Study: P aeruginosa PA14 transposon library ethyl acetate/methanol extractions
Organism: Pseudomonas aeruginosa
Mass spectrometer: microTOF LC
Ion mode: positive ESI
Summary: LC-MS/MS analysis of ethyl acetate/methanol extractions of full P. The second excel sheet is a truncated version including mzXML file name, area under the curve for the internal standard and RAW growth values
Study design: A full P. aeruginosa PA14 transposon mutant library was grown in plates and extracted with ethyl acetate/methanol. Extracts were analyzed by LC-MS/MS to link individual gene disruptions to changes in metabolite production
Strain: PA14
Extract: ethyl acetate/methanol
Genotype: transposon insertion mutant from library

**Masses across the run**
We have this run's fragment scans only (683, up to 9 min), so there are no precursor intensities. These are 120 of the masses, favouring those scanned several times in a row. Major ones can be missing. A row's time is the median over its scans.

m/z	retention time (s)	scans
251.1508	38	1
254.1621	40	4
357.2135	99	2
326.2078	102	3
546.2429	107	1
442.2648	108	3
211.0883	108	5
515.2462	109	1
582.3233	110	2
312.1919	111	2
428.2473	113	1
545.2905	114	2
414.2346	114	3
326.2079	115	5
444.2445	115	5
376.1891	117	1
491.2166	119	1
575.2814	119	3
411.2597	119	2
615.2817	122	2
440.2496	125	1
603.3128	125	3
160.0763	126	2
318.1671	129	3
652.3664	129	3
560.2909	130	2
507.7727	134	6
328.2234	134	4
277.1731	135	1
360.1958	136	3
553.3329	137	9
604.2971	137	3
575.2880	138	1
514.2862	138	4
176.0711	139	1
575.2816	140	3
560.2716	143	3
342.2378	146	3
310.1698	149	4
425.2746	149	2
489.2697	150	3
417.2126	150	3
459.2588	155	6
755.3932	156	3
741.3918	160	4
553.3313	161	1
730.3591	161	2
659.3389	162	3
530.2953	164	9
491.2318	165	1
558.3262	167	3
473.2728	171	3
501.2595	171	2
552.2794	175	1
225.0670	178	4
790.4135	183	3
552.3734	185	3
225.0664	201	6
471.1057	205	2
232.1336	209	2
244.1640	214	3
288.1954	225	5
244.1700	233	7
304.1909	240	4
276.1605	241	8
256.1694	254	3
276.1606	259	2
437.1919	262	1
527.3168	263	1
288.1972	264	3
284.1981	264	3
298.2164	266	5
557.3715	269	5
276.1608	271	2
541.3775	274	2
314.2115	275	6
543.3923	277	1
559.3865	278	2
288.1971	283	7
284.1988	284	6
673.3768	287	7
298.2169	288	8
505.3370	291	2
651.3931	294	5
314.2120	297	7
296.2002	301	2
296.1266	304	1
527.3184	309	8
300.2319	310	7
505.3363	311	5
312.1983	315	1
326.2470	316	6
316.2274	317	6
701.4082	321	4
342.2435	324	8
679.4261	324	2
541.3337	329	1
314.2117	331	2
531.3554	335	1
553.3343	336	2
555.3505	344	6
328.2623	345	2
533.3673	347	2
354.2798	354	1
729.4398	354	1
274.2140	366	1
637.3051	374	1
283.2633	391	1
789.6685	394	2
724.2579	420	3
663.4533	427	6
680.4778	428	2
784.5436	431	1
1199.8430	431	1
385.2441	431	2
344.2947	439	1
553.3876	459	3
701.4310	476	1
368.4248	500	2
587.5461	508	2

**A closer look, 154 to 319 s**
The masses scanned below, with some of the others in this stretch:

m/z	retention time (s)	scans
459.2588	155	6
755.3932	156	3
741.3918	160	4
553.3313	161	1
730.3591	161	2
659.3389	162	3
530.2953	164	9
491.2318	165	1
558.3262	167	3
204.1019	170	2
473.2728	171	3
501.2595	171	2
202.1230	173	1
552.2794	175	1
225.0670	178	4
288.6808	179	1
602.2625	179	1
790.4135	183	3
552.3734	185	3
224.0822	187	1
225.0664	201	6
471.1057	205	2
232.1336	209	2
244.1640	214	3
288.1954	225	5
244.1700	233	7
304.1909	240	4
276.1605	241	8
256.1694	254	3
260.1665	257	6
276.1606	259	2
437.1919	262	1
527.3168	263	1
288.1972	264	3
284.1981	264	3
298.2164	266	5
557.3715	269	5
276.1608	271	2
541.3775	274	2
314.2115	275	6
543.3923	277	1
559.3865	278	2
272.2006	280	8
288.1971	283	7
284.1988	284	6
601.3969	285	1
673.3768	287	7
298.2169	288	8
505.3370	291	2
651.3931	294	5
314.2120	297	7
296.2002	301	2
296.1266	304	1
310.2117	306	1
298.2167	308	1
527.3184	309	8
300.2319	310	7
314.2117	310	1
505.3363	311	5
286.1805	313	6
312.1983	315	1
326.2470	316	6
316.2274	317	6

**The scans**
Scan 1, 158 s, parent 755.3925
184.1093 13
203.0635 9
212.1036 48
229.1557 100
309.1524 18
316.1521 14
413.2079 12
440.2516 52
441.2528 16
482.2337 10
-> Likely formula C33H54N8O12 ([M+H]+, ion C33H55N8O12+). Estimated probability 0.85.
Peak assignments:
  212.1036 C9H14N3O3+
  229.1557 C11H21N2O3+

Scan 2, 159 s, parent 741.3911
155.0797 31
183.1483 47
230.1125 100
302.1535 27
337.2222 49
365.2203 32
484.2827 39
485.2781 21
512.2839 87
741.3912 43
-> Likely formula C36H52N8O9 ([M+H]+, ion C36H53N8O9+). Estimated probability 0.75.
Peak assignments:
  183.1483 C10H19N2O+
  741.3912 precursor
Candidates for C36H52N8O9 [M+H]+, with the chance of each:
  CCC(C)C(NC(=O)C1CCCN1C(=O)CNC(=O)C1CCCN1C(=O)C(N)Cc1ccccc1)C(=O)N1CCCC1C(=O)NC(CC(N)=O)C(=O)O, p=0.38
  other, p=0.62

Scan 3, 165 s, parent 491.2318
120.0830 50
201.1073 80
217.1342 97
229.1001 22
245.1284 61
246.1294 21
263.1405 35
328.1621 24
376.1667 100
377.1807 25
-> Ion formula probably C24H35N4O5S+. Estimated probability 0.58.
Peak assignments:
  120.0830 C5H14NS+
  201.1073 C9H17N2OS+
  217.1342 C13H17N2O+
  245.1284 C14H17N2O2+
  328.1621 C18H22N3O3+

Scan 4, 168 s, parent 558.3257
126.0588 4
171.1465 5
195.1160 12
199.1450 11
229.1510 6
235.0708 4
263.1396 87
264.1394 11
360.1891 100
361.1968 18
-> Likely CC(C)C(N)C(=O)NC(C(=O)N1CCCC1C(=O)N1CCCC1C(=O)NC(Cc1ccccc1)C(=O)O)C(C)C or a close isomer (C29H43N5O6, [M+H]+). Estimated probability 0.75. Class: Polypeptides.
Peak assignments:
  195.1160 C15H15+
  199.1450 C10H19N2O2+
  235.0708 C11H11N2O4+
  263.1396 C14H19N2O3+
  264.1394 C18H18NO+

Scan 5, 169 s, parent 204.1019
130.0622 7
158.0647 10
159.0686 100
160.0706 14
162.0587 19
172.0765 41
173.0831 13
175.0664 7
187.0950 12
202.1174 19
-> Likely formula C12H13NO2 ([M+H]+, ion C12H14NO2+). A better scan would help confirm this. Estimated probability 0.75.
Peak assignments:
  172.0765 C11H10NO+ (CH4O lost)

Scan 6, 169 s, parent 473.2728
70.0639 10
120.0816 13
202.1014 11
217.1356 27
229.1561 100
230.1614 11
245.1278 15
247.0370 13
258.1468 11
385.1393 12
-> Ion formula probably C25H37N4O5+. A better scan would help confirm this. Estimated probability 0.71.
Peak assignments:
  70.0639 C4H8N+
  120.0816 C8H10N+
  217.1356 C13H17N2O+
  245.1278 C14H17N2O2+
Candidates for C25H36N4O5 [M+H]+, with the chance of each:
  CCC(C)C(NC(=O)C1CCCN1C(=O)C(Cc1ccccc1)NC(=O)C1CCCN1)C(=O)O (in silico), p=0.12
  other, p=0.88

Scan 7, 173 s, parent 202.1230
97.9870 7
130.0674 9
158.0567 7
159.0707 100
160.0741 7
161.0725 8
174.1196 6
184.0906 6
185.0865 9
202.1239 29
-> Ion formula probably C13H16NO+. A better scan would help confirm this. Much of the strong signal is not assigned to this ion.

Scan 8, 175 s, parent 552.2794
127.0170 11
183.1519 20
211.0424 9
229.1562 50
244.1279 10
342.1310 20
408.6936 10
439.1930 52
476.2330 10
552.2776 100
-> Tentatively CCC(C)C(NC(=O)C1CCCN1C(=O)CNC(=O)C1CCCN1C(=O)C(N)Cc1ccccc1)C(=O)O or a related isomer (C27H39N5O6, [M+Na]+). Another ion of the same compound would help confirm this. Estimated probability 0.50.
Peak assignments:
  211.0424 C5H8N4NaO4+
  552.2776 precursor

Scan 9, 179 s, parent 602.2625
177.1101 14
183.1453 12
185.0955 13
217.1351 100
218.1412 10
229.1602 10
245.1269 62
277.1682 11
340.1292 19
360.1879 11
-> Likely formula C29H39N5O7S ([M+H]+, ion C29H40N5O7S+). A better scan would help confirm this. Estimated probability 0.85.
Peak assignments:
  185.0955 C13H13O+
Candidates for C29H39N5O7S [M+H]+, with the chance of each:
  CSCCC(NC(=O)C1CCC(=O)N1)C(=O)N1CCCC1C(=O)NC(Cc1ccccc1)C(=O)N1CCCC1C(=O)O (in silico), p=0.18
  other, p=0.82

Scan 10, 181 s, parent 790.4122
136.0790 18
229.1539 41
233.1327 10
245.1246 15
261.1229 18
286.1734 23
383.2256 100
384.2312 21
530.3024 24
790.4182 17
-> Tentatively CCC(C)C(NC(=O)C1CCCN1C(=O)CNC(=O)C1CCCN1C(=O)C(Cc1ccccc1)NC(=O)C1CCCN1C(=O)C(N)Cc1ccc(O)cc1)C(=O)O or a related isomer (C41H55N7O9, [M+H]+). Estimated probability 0.59.
Peak assignments:
  229.1539 C11H21N2O3+
  233.1327 C18H17+
  245.1246 C9H17N4O4+
  261.1229 C14H17N2O3+
  790.4182 precursor

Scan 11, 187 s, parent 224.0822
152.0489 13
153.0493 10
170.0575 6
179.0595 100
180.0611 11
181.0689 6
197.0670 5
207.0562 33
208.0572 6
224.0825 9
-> Tentatively phenazine-1-carboxamide, NC(=O)c1cccc2nc3ccccc3nc12 (C13H9N3O, [M+H]+). A better scan would help confirm this. Estimated probability 0.59.
Peak assignments:
  152.0489 C11H6N+ (C2H4N2O lost)
  179.0595 C12H7N2+ (CH3NO lost)
  207.0562 C13H7N2O+ (NH3 lost)
  224.0825 precursor
Candidates for C13H9N3O [M+H]+, with the chance of each:
  phenazine-1-carboxamide, NC(=O)c1cccc2nc3ccccc3nc12, p=0.59
  other, p=0.41

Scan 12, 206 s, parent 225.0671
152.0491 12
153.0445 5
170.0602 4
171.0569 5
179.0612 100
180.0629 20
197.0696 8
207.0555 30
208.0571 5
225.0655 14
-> C13H8N2O2, seen as [M+H]+; assigned to phenazine-1-carboxylic acid, O=C(O)c1cccc2nc3ccccc3nc12. Estimated probability 0.95. Class: Diazanaphthalenes.
Peak assignments:
  152.0491 C11H6N+ (C2H3NO2 lost)
  170.0602 C11H8NO+ (C2HNO lost)
  171.0569 C10H7N2O+ (C3H2O lost)
  179.0612 C12H7N2+ (CH2O2 lost)
  197.0696 C12H9N2O+ (CO lost)
  207.0555 C13H7N2O+ (H2O lost)
  225.0655 precursor
Candidates for C13H8N2O2 [M+H]+, with the chance of each:
  phenazine-1-carboxylic acid, O=C(O)c1cccc2nc3ccccc3nc12, p=0.95
  other, p=0.05

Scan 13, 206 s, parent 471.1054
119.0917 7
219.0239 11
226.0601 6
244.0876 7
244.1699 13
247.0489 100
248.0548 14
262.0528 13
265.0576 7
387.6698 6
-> Comes out with scan 12, and the two masses fit one molecule, C13H8N2O2, as [M+H]+ there and [2M+Na]+ here. The ion is then C26H16N4NaO4+.
Peak assignments:
  244.0876 C16H10N3+

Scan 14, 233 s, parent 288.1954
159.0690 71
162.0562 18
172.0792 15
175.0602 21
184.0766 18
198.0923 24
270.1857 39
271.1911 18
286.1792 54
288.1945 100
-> Ion formula probably C18H26NO2+. A better scan would help confirm this. Estimated probability 0.77.
Peak assignments:
  162.0562 C9H8NO2+
  270.1857 C18H24NO+ (H2O lost)
  288.1945 precursor

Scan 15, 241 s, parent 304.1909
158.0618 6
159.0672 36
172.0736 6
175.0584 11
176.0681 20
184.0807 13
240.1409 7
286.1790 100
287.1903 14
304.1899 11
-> Ion formula probably C18H26NO3+. Estimated probability 0.61.
Peak assignments:
  158.0618 C10H8NO+
  172.0736 C11H10NO+
  240.1409 C16H18NO+
  286.1790 C18H24NO2+ (H2O lost)
  304.1899 precursor

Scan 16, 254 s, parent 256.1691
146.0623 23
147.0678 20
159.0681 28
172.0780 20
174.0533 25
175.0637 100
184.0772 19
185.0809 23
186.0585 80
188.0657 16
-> Ion formula probably C17H22NO+. A better scan would help confirm this. Much of the strong signal is not assigned to this ion.

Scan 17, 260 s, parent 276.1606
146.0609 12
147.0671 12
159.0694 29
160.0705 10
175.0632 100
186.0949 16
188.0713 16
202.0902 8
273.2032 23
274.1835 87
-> Likely formula C16H21NO3 ([M+H]+, ion C16H22NO3+). Estimated probability 0.88. Class: Quinolines and derivatives.
Peak assignments:
  146.0609 C9H8NO+
  188.0713 C11H10NO2+ (C5H12O lost)
Candidates, with the chance of each:
  2-heptyl-1,3-dihydroxyquinolin-4-one, CCCCCCCc1c(O)c(=O)c2ccccc2n1O as [M+H]+, p=0.14
  1-hydroxy-2-(7-hydroxyheptyl)quinolin-1-ium-4-ol, OCCCCCCCc1cc(O)c2ccccc2[n+]1O as [M+H]+, p=0.11
  3-hydroxy-2-(7-hydroxyheptyl)-1H-quinolin-4-one, OCCCCCCCc1nc2ccccc2c(O)c1O as [M+H]+ (in silico), p=0.11
  other, p=0.64

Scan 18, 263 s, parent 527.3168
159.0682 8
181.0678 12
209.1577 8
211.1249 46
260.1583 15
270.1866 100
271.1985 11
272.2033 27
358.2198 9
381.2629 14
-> Ion formula probably C26H48NaO9+. A better scan would help confirm this. Much of the strong signal is not assigned to this ion.

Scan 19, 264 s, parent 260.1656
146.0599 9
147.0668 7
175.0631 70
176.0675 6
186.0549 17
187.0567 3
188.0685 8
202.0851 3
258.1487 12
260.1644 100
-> Likely formula C16H21NO2 ([M+H]+, ion C16H22NO2+). Estimated probability 0.78.
Peak assignments:
  146.0599 C9H8NO+
  188.0685 C11H10NO2+ (C5H12 lost)
  202.0851 C12H12NO2+ (C4H10 lost)
  260.1644 precursor
Candidates for C16H21NO2 [M+H]+, with the chance of each:
  2-heptyl-3-hydroxy-4(1H)-Quinolone, CCCCCCCc1nc2ccccc2c(O)c1O, p=0.39
  other, p=0.61

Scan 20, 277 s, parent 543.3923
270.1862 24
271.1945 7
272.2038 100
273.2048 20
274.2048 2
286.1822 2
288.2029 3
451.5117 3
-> Ion formula probably C36H51N2O2+. Estimated probability 0.77.
Peak assignments:
  270.1862 C18H24NO+
  272.2038 C18H26NO+

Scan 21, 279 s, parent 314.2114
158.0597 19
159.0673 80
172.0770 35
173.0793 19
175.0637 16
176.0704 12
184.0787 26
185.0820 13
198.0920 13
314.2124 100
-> Likely formula C20H27NO2 ([M+H]+, ion C20H28NO2+). Estimated probability 0.90. Class: Quinolines and derivatives.
Peak assignments:
  158.0597 C10H8NO+
  172.0770 C11H10NO+
  176.0704 C10H10NO2+
  198.0920 C13H12NO+
  314.2124 precursor

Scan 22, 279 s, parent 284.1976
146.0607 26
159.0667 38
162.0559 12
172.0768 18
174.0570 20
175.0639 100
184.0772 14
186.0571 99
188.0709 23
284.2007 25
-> Probably not a sample metabolite as such: calcium adduct ion, CaC13H30N3O+. Estimated probability 0.91.

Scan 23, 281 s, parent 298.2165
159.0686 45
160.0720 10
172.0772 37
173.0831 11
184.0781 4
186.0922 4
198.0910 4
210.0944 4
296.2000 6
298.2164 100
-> Tentatively CCCCCCCCC=CCc1cc(=O)c2ccccc2[nH]1 or a related isomer (C20H27NO, [M+H]+). Estimated probability 0.51. Class: Quinolines and derivatives.
Peak assignments:
  172.0772 C11H10NO+
  186.0922 C12H12NO+
  198.0910 C13H12NO+
  298.2164 precursor

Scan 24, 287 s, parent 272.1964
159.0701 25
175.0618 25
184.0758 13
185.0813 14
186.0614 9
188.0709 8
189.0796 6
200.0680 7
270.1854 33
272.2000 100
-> Probably not a sample metabolite as such: magnesium adduct ion, MgC13H27N3Na+. A better scan would help confirm this. Estimated probability 0.60.

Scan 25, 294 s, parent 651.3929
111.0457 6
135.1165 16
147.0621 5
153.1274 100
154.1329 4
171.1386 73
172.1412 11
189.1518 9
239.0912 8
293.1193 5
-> Tentatively Rha-Rha-C10-C10, CCCCCCCC(CC(=O)O)OC(=O)CC(CCCCCCC)OC1OC(C)C(O)C(O)C1OC1OC(C)C(O)C(O)C1O or a related isomer (C32H58O13, [M+H]+). Estimated probability 0.61. Class: Fatty Acyls.
Peak assignments:
  111.0457 C6H7O2+
  135.1165 C10H15+
  153.1274 C10H17O+
  171.1386 C10H19O2+
  239.0912 C12H15O5+
  293.1193 C19H17O3+

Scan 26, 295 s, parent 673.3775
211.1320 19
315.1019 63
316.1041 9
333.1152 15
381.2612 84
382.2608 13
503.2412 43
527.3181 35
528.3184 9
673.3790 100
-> Tentatively Rha-Rha-C10-C10, CCCCCCCC(CC(=O)O)OC(=O)CC(CCCCCCC)OC1OC(C)C(O)C(O)C1OC1OC(C)C(O)C(O)C1O or a related isomer (C32H58O13, [M+Na]+). Estimated probability 0.65. Class: Fatty Acyls.
Peak assignments:
  503.2412 C22H40NaO11+
  527.3181 C26H48NaO9+
  673.3790 precursor

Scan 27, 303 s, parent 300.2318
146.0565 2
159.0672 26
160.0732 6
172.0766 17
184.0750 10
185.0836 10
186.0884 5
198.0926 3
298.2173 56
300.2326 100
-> The ion is C20H30NO+.

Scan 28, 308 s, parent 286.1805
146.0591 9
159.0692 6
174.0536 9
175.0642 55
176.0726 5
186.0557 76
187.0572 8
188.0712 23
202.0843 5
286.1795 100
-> Probably not a sample metabolite as such: calcium adduct ion, CaC15H29NNa+. Estimated probability 0.79.

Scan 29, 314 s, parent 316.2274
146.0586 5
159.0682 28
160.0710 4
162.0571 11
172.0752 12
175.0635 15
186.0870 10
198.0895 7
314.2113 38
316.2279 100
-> Likely formula C20H29NO2 ([M+H]+, ion C20H30NO2+).

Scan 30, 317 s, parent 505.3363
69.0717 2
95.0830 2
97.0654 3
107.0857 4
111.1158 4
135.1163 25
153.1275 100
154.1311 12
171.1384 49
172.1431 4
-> Likely Rha-C10-C10, CCCCCCCC(CC(=O)O)OC(=O)CC(CCCCCCC)OC1OC(C)C(O)C(O)C1O or a close isomer (C26H48O9, [M+H]+). Estimated probability 0.79. Class: Fatty Acyls.
Peak assignments:
  107.0857 C8H11+
  111.1158 C8H15+
  135.1163 C10H15+
  153.1275 C10H17O+
  171.1384 C10H19O2+

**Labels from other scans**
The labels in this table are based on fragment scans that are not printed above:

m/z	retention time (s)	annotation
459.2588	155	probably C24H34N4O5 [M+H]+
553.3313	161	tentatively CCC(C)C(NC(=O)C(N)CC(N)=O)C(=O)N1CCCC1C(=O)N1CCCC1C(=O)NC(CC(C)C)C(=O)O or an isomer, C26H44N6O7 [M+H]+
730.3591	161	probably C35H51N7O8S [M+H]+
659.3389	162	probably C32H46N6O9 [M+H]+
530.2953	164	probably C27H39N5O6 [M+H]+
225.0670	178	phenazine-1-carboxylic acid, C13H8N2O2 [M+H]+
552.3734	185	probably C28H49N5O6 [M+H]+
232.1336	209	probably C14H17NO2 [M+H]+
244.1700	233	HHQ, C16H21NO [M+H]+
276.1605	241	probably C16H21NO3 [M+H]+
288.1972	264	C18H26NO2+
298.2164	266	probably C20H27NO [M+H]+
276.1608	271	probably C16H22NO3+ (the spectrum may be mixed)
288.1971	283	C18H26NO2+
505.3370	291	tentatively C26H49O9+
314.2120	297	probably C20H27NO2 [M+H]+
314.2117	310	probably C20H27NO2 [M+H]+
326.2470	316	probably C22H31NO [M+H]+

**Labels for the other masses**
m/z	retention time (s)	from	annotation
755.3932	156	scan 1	probably C33H54N8O12 [M+H]+
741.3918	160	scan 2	probably C36H52N8O9 [M+H]+
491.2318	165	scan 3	tentatively C24H35N4O5S+
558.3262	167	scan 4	likely CC(C)C(N)C(=O)NC(C(=O)N1CCCC1C(=O)N1CCCC1C(=O)NC(Cc1ccccc1)C(=O)O)C(C)C or an isomer, C29H43N5O6 [M+H]+
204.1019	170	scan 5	probably C12H13NO2 [M+H]+
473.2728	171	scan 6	tentatively C25H37N4O5+
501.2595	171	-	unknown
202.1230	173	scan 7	tentatively C13H16NO+ (the spectrum may be mixed)
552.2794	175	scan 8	tentatively CCC(C)C(NC(=O)C1CCCN1C(=O)CNC(=O)C1CCCN1C(=O)C(N)Cc1ccccc1)C(=O)O or an isomer, C27H39N5O6 [M+Na]+
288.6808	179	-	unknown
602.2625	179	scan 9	probably C29H39N5O7S [M+H]+
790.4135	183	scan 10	tentatively CCC(C)C(NC(=O)C1CCCN1C(=O)CNC(=O)C1CCCN1C(=O)C(Cc1ccccc1)NC(=O)C1CCCN1C(=O)C(N)Cc1ccc(O)cc1)C(=O)O or an isomer, C41H55N7O9 [M+H]+
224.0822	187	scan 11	tentatively phenazine-1-carboxamide, C13H9N3O [M+H]+
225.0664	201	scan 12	phenazine-1-carboxylic acid, C13H8N2O2 [M+H]+
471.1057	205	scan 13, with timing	probably [2M+Na]+ of the molecule that gives 225.0664 (phenazine-1-carboxylic acid)
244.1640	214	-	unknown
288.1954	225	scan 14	tentatively C18H26NO2+
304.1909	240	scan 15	tentatively C18H26NO3+
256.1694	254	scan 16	tentatively C17H22NO+ (the spectrum may be mixed)
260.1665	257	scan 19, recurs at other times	probably C16H21NO2 [M+H]+ (perhaps background, or a peak's tail)
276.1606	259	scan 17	probably C16H21NO3 [M+H]+
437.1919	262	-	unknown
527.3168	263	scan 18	tentatively C26H48NaO9+ (the spectrum may be mixed)
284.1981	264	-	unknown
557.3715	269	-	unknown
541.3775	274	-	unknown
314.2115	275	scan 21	probably C20H27NO2 [M+H]+
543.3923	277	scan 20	tentatively C36H51N2O2+
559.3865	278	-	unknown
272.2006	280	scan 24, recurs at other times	probably a magnesium adduct ion (perhaps background, or a peak's tail)
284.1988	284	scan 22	probably a calcium adduct ion
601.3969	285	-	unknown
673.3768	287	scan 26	tentatively Rha-Rha-C10-C10 or an isomer, C32H58O13 [M+Na]+
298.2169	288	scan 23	tentatively CCCCCCCCC=CCc1cc(=O)c2ccccc2[nH]1 or an isomer, C20H27NO [M+H]+
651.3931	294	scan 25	tentatively Rha-Rha-C10-C10 or an isomer, C32H58O13 [M+H]+
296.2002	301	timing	probably [M+H-H2O]+ of the molecule that gives 314.2120 (C20H27NO2)
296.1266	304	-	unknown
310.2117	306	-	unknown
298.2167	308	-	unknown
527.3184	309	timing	probably [M+Na]+ of the molecule that gives 505.3363 (likely Rha-C10-C10 or an isomer)
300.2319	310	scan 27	probably C20H30NO+
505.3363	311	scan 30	likely Rha-C10-C10 or an isomer, C26H48O9 [M+H]+
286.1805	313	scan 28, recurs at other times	probably a calcium adduct ion (perhaps background, or a peak's tail)
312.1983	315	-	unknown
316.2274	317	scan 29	probably C20H29NO2 [M+H]+

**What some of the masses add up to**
- At 201 s, 2 masses probably come from one molecule, phenazine-1-carboxylic acid (C13H8N2O2): 225.0664 [M+H]+ and 471.1057 [2M+Na]+.
- At 297 s, 2 masses probably come from one molecule, C20H27NO2: 314.2120 [M+H]+ and 296.2002 [M+H-H2O]+.
- At 311 s, 2 masses probably come from one molecule, likely Rha-C10-C10 or an isomer (C26H48O9): 505.3363 [M+H]+ and 527.3184 [M+Na]+.